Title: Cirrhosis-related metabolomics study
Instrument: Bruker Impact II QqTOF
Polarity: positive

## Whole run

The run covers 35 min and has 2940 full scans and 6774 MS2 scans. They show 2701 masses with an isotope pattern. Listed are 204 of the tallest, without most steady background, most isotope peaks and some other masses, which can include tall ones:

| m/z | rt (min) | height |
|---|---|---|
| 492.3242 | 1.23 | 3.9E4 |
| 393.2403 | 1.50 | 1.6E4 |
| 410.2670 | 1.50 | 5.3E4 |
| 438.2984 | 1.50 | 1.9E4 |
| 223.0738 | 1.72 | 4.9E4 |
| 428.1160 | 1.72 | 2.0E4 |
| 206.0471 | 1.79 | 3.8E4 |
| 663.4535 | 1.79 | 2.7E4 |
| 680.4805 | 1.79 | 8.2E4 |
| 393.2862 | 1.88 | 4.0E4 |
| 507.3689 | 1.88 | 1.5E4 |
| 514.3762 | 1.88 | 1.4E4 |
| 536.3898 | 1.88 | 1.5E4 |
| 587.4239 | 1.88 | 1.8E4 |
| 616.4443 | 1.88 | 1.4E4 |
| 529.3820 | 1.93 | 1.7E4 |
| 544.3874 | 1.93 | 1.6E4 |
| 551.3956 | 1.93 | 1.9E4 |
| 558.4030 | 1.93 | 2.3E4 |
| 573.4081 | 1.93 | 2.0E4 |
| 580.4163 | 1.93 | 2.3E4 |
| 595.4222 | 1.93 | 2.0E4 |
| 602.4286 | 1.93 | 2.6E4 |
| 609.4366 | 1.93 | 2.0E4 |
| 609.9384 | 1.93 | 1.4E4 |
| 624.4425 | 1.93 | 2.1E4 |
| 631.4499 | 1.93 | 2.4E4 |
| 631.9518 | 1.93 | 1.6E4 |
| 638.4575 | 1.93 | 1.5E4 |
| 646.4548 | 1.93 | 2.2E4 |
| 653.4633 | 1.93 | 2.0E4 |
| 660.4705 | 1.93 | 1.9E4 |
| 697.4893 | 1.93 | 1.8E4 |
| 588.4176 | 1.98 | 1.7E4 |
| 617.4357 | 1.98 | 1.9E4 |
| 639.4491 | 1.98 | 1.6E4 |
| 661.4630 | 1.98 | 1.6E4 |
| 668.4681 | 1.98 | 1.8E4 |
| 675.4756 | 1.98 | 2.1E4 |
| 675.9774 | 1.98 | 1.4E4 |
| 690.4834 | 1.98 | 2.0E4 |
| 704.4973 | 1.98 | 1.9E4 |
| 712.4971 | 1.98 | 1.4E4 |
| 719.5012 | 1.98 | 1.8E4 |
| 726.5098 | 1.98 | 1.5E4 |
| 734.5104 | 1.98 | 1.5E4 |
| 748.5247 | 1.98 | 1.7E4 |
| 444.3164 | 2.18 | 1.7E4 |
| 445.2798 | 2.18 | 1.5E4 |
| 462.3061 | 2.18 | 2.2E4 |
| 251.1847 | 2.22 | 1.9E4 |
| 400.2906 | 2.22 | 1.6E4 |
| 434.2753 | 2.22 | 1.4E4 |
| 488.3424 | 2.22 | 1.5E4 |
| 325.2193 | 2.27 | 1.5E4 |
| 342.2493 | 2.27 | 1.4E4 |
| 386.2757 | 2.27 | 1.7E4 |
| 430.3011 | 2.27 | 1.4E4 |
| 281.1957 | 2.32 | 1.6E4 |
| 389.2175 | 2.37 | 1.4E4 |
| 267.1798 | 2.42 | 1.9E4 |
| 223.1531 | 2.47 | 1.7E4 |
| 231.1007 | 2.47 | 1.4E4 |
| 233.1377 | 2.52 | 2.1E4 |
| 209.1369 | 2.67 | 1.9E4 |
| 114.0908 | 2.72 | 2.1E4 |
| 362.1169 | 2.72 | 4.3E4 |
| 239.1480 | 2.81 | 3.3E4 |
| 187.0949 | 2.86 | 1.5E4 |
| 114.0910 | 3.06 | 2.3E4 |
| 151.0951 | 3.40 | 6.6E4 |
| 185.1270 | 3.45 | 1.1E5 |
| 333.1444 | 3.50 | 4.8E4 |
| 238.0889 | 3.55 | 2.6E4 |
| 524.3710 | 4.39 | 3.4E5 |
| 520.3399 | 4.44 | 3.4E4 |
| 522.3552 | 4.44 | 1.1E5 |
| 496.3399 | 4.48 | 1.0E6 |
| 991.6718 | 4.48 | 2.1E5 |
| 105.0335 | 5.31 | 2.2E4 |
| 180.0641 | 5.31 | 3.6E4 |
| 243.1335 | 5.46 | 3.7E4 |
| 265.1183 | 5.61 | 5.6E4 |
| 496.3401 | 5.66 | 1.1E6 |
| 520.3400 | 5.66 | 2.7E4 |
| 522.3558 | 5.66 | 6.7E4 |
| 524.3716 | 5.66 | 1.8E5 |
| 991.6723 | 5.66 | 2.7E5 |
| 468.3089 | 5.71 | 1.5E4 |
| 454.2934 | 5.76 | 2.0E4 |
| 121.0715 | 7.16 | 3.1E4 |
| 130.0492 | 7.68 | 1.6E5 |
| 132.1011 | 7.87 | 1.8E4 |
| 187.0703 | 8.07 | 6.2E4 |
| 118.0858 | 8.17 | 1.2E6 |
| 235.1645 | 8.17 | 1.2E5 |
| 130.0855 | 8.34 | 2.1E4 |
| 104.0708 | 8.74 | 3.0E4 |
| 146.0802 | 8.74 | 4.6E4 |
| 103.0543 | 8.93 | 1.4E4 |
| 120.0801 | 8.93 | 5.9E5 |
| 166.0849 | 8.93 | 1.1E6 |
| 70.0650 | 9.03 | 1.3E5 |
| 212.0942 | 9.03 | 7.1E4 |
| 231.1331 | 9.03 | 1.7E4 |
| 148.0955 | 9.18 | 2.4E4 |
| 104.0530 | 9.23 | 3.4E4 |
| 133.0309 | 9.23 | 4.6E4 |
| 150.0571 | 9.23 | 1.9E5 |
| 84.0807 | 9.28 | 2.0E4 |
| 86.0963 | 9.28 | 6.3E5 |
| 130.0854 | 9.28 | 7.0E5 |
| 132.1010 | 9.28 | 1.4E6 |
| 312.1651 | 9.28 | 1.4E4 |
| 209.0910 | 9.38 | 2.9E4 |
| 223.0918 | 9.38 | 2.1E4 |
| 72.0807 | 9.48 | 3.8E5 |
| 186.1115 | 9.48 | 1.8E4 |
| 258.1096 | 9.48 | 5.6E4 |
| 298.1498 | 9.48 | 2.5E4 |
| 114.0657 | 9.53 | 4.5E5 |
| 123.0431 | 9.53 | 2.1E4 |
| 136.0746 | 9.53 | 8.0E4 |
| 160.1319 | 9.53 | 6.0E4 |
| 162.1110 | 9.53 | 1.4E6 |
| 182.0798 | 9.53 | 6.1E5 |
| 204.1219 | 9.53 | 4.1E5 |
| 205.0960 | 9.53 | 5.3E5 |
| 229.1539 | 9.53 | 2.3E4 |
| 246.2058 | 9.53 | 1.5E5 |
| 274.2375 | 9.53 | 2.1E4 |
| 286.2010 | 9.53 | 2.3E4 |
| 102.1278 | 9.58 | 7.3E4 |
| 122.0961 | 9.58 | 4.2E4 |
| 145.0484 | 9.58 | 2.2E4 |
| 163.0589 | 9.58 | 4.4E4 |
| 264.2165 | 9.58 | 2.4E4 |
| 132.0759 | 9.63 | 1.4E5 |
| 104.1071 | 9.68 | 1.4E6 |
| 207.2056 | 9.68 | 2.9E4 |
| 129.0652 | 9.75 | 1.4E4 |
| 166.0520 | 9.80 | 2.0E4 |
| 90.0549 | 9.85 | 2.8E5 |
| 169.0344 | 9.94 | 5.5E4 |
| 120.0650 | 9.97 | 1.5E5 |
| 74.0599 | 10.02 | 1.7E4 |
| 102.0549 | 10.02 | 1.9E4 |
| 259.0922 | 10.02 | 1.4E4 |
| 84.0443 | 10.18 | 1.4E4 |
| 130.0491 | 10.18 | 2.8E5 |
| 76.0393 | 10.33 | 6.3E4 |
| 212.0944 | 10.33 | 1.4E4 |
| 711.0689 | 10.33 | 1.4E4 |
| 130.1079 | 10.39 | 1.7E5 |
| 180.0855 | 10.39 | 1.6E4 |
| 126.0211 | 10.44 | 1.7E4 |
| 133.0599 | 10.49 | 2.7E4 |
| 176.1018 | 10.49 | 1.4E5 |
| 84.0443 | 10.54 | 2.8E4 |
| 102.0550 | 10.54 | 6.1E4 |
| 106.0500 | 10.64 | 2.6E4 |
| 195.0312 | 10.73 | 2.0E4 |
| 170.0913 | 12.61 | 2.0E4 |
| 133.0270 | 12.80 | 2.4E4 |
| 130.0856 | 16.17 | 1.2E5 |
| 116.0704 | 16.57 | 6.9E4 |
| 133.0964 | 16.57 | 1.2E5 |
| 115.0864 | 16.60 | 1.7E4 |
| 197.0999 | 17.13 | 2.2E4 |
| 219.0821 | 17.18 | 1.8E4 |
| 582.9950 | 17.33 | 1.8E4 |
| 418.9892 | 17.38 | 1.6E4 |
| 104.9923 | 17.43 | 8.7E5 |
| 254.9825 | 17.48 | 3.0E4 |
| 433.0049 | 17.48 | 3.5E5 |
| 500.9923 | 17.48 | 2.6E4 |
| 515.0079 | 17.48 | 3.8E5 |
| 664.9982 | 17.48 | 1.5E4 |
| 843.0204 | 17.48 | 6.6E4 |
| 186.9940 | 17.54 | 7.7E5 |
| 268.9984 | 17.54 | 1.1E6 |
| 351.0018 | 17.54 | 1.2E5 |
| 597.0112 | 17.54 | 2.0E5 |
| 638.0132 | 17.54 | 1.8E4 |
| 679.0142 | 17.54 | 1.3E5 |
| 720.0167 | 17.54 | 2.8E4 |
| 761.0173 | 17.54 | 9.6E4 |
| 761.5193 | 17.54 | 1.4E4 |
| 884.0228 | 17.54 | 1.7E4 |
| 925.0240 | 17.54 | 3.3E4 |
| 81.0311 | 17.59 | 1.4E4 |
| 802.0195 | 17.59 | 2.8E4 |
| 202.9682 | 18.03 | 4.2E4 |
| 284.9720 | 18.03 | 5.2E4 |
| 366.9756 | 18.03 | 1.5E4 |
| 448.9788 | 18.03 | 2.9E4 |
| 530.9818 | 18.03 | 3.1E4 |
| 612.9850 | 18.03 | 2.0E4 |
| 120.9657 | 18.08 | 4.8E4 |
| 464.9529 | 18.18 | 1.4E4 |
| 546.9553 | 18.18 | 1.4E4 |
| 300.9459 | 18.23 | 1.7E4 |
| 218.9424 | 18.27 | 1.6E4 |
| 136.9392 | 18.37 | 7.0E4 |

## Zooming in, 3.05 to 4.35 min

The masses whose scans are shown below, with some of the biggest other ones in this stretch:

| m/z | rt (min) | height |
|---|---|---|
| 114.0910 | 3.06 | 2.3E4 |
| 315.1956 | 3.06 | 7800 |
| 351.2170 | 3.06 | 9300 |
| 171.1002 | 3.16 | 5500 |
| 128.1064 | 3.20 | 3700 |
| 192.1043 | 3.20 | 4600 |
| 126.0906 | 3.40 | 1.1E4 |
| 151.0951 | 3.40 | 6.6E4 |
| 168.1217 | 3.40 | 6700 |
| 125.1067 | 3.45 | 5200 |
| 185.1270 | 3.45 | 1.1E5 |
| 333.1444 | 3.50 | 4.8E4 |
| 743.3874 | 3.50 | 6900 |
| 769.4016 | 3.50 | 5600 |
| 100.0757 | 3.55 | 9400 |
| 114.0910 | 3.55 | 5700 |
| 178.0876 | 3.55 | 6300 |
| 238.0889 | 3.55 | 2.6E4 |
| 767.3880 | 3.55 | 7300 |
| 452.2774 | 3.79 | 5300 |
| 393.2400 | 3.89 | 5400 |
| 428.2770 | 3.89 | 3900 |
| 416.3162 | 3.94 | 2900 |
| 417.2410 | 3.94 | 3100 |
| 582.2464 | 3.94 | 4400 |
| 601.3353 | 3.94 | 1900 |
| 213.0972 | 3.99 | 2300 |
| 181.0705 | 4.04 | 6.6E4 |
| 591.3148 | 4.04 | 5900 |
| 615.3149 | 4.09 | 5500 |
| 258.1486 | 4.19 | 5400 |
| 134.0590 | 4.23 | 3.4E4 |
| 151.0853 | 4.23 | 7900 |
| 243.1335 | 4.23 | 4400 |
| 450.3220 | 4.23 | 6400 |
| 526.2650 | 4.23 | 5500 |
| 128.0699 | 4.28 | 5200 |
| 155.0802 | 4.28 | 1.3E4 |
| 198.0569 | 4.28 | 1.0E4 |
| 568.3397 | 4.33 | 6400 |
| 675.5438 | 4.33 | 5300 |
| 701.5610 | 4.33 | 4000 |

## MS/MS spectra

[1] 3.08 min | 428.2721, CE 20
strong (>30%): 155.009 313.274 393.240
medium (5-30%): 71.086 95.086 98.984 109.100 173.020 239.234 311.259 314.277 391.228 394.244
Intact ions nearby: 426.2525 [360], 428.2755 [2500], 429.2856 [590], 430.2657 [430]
Ion formula C19H43NO7P+; adduct and structure open.

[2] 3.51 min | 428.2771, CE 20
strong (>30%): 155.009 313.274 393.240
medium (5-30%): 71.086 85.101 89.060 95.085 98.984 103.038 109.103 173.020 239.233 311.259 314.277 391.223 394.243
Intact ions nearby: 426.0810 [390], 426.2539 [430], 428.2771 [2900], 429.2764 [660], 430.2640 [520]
Tentative composition C19H43NO7P+. This ion alone may not settle the call. Estimated probability 0.86.
Assigned peaks:
- 393.240 C19H38O6P+ (loss of H2O + NH3)
- 173.020 C3H10O6P+
- 155.009 C3H8O5P+
- 103.038 C4H7O3+
- 98.984 H4O4P+
- 95.085 C7H11+
- 89.060 C4H9O2+
- 85.101 C6H13+
- 71.086 C5H11+

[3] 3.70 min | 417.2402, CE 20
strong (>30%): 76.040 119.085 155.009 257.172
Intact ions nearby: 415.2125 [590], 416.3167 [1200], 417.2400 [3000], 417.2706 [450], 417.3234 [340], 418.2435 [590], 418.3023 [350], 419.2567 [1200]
Tentative composition C24H29N6O+. This ion alone may not settle the call. Estimated probability 0.78.
Assigned peaks:
- 119.085 C9H11+

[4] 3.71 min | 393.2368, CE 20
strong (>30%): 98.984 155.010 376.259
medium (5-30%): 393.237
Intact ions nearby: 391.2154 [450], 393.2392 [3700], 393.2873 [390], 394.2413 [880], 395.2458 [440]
Ion formula C19H38O6P+; adduct and structure open. This scan alone may not settle the call. Estimated probability 0.94.
Ranked candidates for C19H37O6P [M+H]+:
- CPA(16:0/0:0), CCCCCCCCCCCCCCCC(=O)OCC1COP(=O)(O)O1 (44%)
- not listed (56%)
Assigned peaks:
- 393.237 C19H38O6P+ precursor
- 155.010 C3H8O5P+
- 98.984 H4O4P+

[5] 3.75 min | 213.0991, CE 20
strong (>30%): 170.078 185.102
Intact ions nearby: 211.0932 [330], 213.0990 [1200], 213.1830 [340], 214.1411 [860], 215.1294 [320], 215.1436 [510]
Tentative composition C8H13N4O3+. Estimated probability 0.88.
Assigned peaks:
- 185.102 C7H13N4O2+ (loss of CO)

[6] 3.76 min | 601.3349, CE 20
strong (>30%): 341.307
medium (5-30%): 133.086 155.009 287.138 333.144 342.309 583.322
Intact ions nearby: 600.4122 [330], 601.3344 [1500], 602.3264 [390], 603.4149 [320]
[M+H]+ of LPI 18:0, C27H53O12P. Estimated probability 0.92.
Assigned peaks:
- 583.322 C27H52O11P+ (loss of H2O)
- 341.307 C21H41O3+
- 287.138 C14H24O4P+
- 155.009 C3H8O5P+
- 133.086 C6H13O3+

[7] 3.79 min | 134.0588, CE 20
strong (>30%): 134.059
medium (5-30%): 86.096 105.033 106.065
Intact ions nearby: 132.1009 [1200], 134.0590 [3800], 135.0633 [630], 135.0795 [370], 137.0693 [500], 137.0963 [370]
Ion formula C8H8NO+; adduct and structure open. Estimated probability 1.00.
Ranked candidates for C8H7NO [M+H]+:
- 3-hydroxyindole, Oc1c[nH]c2ccccc12 (11%)
- 2-Oxindole, O=C1Cc2ccccc2N1 (8%)
- Isoindolin-1-one, OC1=NCc2ccccc21 (5%)
- 4,5-dihydrocyclopenta[c]pyridin-3-one, O=C1CC2=C(C=CC2)C=N1 (4%)
- 5-hydroxyindole, Oc1ccc2[nH]ccc2c1 (4%)
- not listed (68%)
Assigned peaks:
- 134.059 C8H8NO+ precursor
- 106.065 C7H8N+ (loss of CO)
- 105.033 C7H5O+ (loss of CH3N)

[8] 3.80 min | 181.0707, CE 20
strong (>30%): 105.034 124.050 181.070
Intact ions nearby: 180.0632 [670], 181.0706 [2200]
Ion formula C7H9N4O2+; adduct and structure open. This scan alone may not settle the call.

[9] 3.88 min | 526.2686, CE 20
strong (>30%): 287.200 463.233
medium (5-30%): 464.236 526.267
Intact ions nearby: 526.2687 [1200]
Likely formula C26H36O10 ([M+NH4]+, ion C26H40NO10+). This scan alone may not settle the call. Estimated probability 0.83.
Assigned peaks:
- 526.267 C26H40NO10+ precursor
- 463.233 C25H35O8+ (loss of CH5NO2)
- 287.200 C19H27O2+

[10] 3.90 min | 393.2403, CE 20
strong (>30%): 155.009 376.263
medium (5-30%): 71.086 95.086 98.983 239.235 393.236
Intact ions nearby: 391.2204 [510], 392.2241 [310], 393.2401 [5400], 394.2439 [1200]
Ion formula C19H38O6P+; adduct and structure open. Estimated probability 0.96.
Ranked candidates for C19H37O6P [M+H]+:
- CPA(16:0/0:0), CCCCCCCCCCCCCCCC(=O)OCC1COP(=O)(O)O1 (33%)
- not listed (67%)
Assigned peaks:
- 393.236 C19H38O6P+ precursor
- 239.235 C16H31O+
- 155.009 C3H8O5P+
- 98.983 H4O4P+
- 95.086 C7H11+
- 71.086 C5H11+

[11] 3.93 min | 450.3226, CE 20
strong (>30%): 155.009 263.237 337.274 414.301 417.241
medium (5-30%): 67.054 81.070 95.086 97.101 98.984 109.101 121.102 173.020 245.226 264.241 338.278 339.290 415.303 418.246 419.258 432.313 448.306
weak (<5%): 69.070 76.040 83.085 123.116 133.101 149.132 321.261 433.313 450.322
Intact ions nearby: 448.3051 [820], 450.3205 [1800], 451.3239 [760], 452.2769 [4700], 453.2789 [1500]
[M+H]+ of C26H43NO5; a weak lead is Glycoursodeoxycholic acid, CC(CCC(=O)NCC(=O)O)C1CCC2C3C(O)CC4CC(O)CCC4(C)C3CCC12C or something close to it. Estimated probability 0.65.
Ranked candidates for C26H43NO5 [M+H]+:
- Glycoursodeoxycholic acid, CC(CCC(=O)NCC(=O)O)C1CCC2C3C(O)CC4CC(O)CCC4(C)C3CCC12C (6%)
- glycodeoxycholic acid, CC(CCC(=O)NCC(=O)O)C1CCC2C3CCC4CC(O)CCC4(C)C3CC(O)C12C (6%)
- not listed (88%)
Assigned peaks:
- 450.322 C26H44NO5+ precursor
- 432.313 C26H42NO4+ (loss of H2O)
- 414.301 C26H40NO3+ (loss of 2 H2O)
- 339.290 C21H39O3+
- 337.274 C21H37O3+
- 263.237 C18H31O+
- 245.226 C18H29+
- 133.101 C10H13+
- 121.102 C9H13+
- 109.101 C8H13+
- 97.101 C7H13+
- 95.086 C7H11+
- 83.085 C6H11+
- 81.070 C6H9+
- 67.054 C5H7+

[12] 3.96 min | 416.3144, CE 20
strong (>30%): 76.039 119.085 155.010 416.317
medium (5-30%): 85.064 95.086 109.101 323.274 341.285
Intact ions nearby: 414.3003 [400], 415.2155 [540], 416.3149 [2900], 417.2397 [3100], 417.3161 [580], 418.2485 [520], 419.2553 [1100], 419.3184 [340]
Likely formula C26H41NO3 ([M+H]+, ion C26H42NO3+). Estimated probability 0.95. Likely class: Steroids and steroid derivatives.
Assigned peaks:
- 416.317 C26H42NO3+ precursor
- 341.285 C24H37O+ (loss of C2H5NO2)
- 323.274 C24H35+ (loss of C2H7NO3)
- 119.085 C9H11+
- 109.101 C8H13+
- 95.086 C7H11+
- 85.064 C5H9O+
- 76.039 C2H6NO2+

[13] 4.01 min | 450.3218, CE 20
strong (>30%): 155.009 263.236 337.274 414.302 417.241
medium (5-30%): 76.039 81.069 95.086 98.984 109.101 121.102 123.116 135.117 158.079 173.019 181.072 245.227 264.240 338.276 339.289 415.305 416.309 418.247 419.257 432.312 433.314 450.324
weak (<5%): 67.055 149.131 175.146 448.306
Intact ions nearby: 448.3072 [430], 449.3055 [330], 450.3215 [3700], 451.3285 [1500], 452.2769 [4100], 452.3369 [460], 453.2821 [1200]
[M+H]+ of C26H43NO5; a weak lead is Glycoursodeoxycholic acid, CC(CCC(=O)NCC(=O)O)C1CCC2C3C(O)CC4CC(O)CCC4(C)C3CCC12C or something close to it. Estimated probability 0.65.
Ranked candidates for C26H43NO5 [M+H]+:
- Glycoursodeoxycholic acid, CC(CCC(=O)NCC(=O)O)C1CCC2C3C(O)CC4CC(O)CCC4(C)C3CCC12C (6%)
- glycodeoxycholic acid, CC(CCC(=O)NCC(=O)O)C1CCC2C3CCC4CC(O)CCC4(C)C3CC(O)C12C (6%)
- not listed (88%)
Assigned peaks:
- 450.324 C26H44NO5+ precursor
- 432.312 C26H42NO4+ (loss of H2O)
- 414.302 C26H40NO3+ (loss of 2 H2O)
- 339.289 C21H39O3+
- 337.274 C21H37O3+
- 263.236 C18H31O+
- 245.227 C18H29+
- 175.146 C13H19+
- 158.079 C7H12NO3+
- 149.131 C11H17+
- 135.117 C10H15+
- 123.116 C9H15+
- 121.102 C9H13+
- 109.101 C8H13+
- 95.086 C7H11+
- 81.069 C6H9+
- 76.039 C2H6NO2+
- 67.055 C5H7+

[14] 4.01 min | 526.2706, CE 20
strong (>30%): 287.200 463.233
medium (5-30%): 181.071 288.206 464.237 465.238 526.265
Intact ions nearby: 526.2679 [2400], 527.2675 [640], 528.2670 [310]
Likely formula C26H36O10 ([M+NH4]+, ion C26H40NO10+). Estimated probability 0.89.
Assigned peaks:
- 526.265 C26H40NO10+ precursor
- 463.233 C25H35O8+ (loss of CH5NO2)
- 287.200 C19H27O2+
- 181.071 C6H13O6+

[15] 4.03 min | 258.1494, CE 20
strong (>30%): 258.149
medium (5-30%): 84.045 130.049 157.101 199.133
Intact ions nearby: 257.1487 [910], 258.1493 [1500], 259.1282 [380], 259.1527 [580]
Ion formula C16H20NO2+; adduct and structure open. This scan alone may not settle the call. Estimated probability 0.95.
Assigned peaks:
- 258.149 C16H20NO2+ precursor
- 157.101 C12H13+
- 84.045 C4H6NO+

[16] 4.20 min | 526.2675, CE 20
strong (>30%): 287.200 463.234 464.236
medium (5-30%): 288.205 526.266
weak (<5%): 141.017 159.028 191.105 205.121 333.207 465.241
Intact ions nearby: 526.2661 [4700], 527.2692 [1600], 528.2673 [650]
Likely formula C26H36O10 ([M+NH4]+, ion C26H40NO10+). Estimated probability 0.91. Likely class: Prenol lipids.
Assigned peaks:
- 526.266 C26H40NO10+ precursor
- 463.234 C25H35O8+ (loss of CH5NO2)
- 333.207 C20H29O4+
- 287.200 C19H27O2+
- 205.121 C13H17O2+
- 141.017 C6H5O4+

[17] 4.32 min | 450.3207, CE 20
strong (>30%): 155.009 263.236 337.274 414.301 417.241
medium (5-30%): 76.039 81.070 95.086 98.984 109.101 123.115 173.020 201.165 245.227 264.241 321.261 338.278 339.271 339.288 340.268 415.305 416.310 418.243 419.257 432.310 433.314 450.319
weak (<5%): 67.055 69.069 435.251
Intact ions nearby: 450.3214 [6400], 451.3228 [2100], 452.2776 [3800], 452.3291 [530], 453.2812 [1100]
[M+H]+ of C26H43NO5; a weak lead is Glycoursodeoxycholic acid, CC(CCC(=O)NCC(=O)O)C1CCC2C3C(O)CC4CC(O)CCC4(C)C3CCC12C or something close to it. Estimated probability 0.65.
Ranked candidates for C26H43NO5 [M+H]+:
- Glycoursodeoxycholic acid, CC(CCC(=O)NCC(=O)O)C1CCC2C3C(O)CC4CC(O)CCC4(C)C3CCC12C (6%)
- glycodeoxycholic acid, CC(CCC(=O)NCC(=O)O)C1CCC2C3CCC4CC(O)CCC4(C)C3CC(O)C12C (6%)
- not listed (88%)
Assigned peaks:
- 450.319 C26H44NO5+ precursor
- 432.310 C26H42NO4+ (loss of H2O)
- 414.301 C26H40NO3+ (loss of 2 H2O)
- 339.288 C21H39O3+
- 339.271 C24H35O+
- 337.274 C21H37O3+
- 321.261 C17H37O5+
- 263.236 C18H31O+
- 245.227 C18H29+
- 201.165 C15H21+
- 123.115 C9H15+
- 109.101 C8H13+
- 95.086 C7H11+
- 81.070 C6H9+
- 76.039 C2H6NO2+
- 69.069 C5H9+
- 67.055 C5H7+

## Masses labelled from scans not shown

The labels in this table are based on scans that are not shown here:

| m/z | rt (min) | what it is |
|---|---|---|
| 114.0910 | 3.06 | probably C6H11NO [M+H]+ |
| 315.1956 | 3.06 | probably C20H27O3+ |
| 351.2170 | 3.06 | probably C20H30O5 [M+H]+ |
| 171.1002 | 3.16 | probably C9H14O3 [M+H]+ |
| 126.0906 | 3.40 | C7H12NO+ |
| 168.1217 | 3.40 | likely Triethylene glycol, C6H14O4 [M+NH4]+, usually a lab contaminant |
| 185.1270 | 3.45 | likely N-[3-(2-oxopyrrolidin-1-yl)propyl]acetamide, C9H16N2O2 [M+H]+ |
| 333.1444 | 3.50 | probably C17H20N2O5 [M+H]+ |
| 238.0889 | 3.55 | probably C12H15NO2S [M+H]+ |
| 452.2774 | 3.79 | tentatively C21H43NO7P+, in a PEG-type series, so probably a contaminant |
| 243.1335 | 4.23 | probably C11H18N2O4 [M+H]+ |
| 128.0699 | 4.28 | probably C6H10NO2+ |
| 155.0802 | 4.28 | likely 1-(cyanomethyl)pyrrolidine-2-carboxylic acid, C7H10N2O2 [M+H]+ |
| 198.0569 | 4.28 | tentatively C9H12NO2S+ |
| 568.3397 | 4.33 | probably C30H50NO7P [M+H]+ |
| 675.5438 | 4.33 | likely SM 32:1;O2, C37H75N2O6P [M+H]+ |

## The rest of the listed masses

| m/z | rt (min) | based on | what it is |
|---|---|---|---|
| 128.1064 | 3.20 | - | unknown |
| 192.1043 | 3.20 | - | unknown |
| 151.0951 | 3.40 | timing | probably [M+H]+ of the molecule that gives 168.1217 (likely Triethylene glycol), usually a lab contaminant |
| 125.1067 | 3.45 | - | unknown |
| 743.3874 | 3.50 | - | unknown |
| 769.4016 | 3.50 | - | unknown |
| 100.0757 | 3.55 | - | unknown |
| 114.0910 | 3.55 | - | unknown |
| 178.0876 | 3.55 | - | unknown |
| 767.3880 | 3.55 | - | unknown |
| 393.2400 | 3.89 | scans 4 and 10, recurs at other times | probably C19H38O6P+ (perhaps background, or a peak's tail) |
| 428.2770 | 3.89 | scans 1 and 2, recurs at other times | probably C19H43NO7P+ (perhaps background, or a peak's tail) |
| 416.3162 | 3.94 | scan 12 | probably C26H41NO3 [M+H]+ |
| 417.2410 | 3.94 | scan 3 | tentatively C24H29N6O+ |
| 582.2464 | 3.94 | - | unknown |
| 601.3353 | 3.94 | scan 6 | LPI 18:0, C27H53O12P [M+H]+ |
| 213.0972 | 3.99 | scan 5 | tentatively C8H13N4O3+ |
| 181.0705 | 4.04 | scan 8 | probably C7H9N4O2+ |
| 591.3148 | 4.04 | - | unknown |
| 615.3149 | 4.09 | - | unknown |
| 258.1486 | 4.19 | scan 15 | probably C16H20NO2+ |
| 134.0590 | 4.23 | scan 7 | C8H8NO+ |
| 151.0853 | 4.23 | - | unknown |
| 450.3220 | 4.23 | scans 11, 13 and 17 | tentatively Glycoursodeoxycholic acid or an isomer, C26H43NO5 [M+H]+ |
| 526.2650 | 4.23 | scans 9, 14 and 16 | probably C26H36O10 [M+NH4]+ |
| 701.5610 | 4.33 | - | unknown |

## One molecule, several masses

- At 3.40 min, 2 masses probably come from one molecule, likely Triethylene glycol (C6H14O4), usually a lab contaminant: 168.1217 [M+NH4]+ and 151.0951 [M+H]+.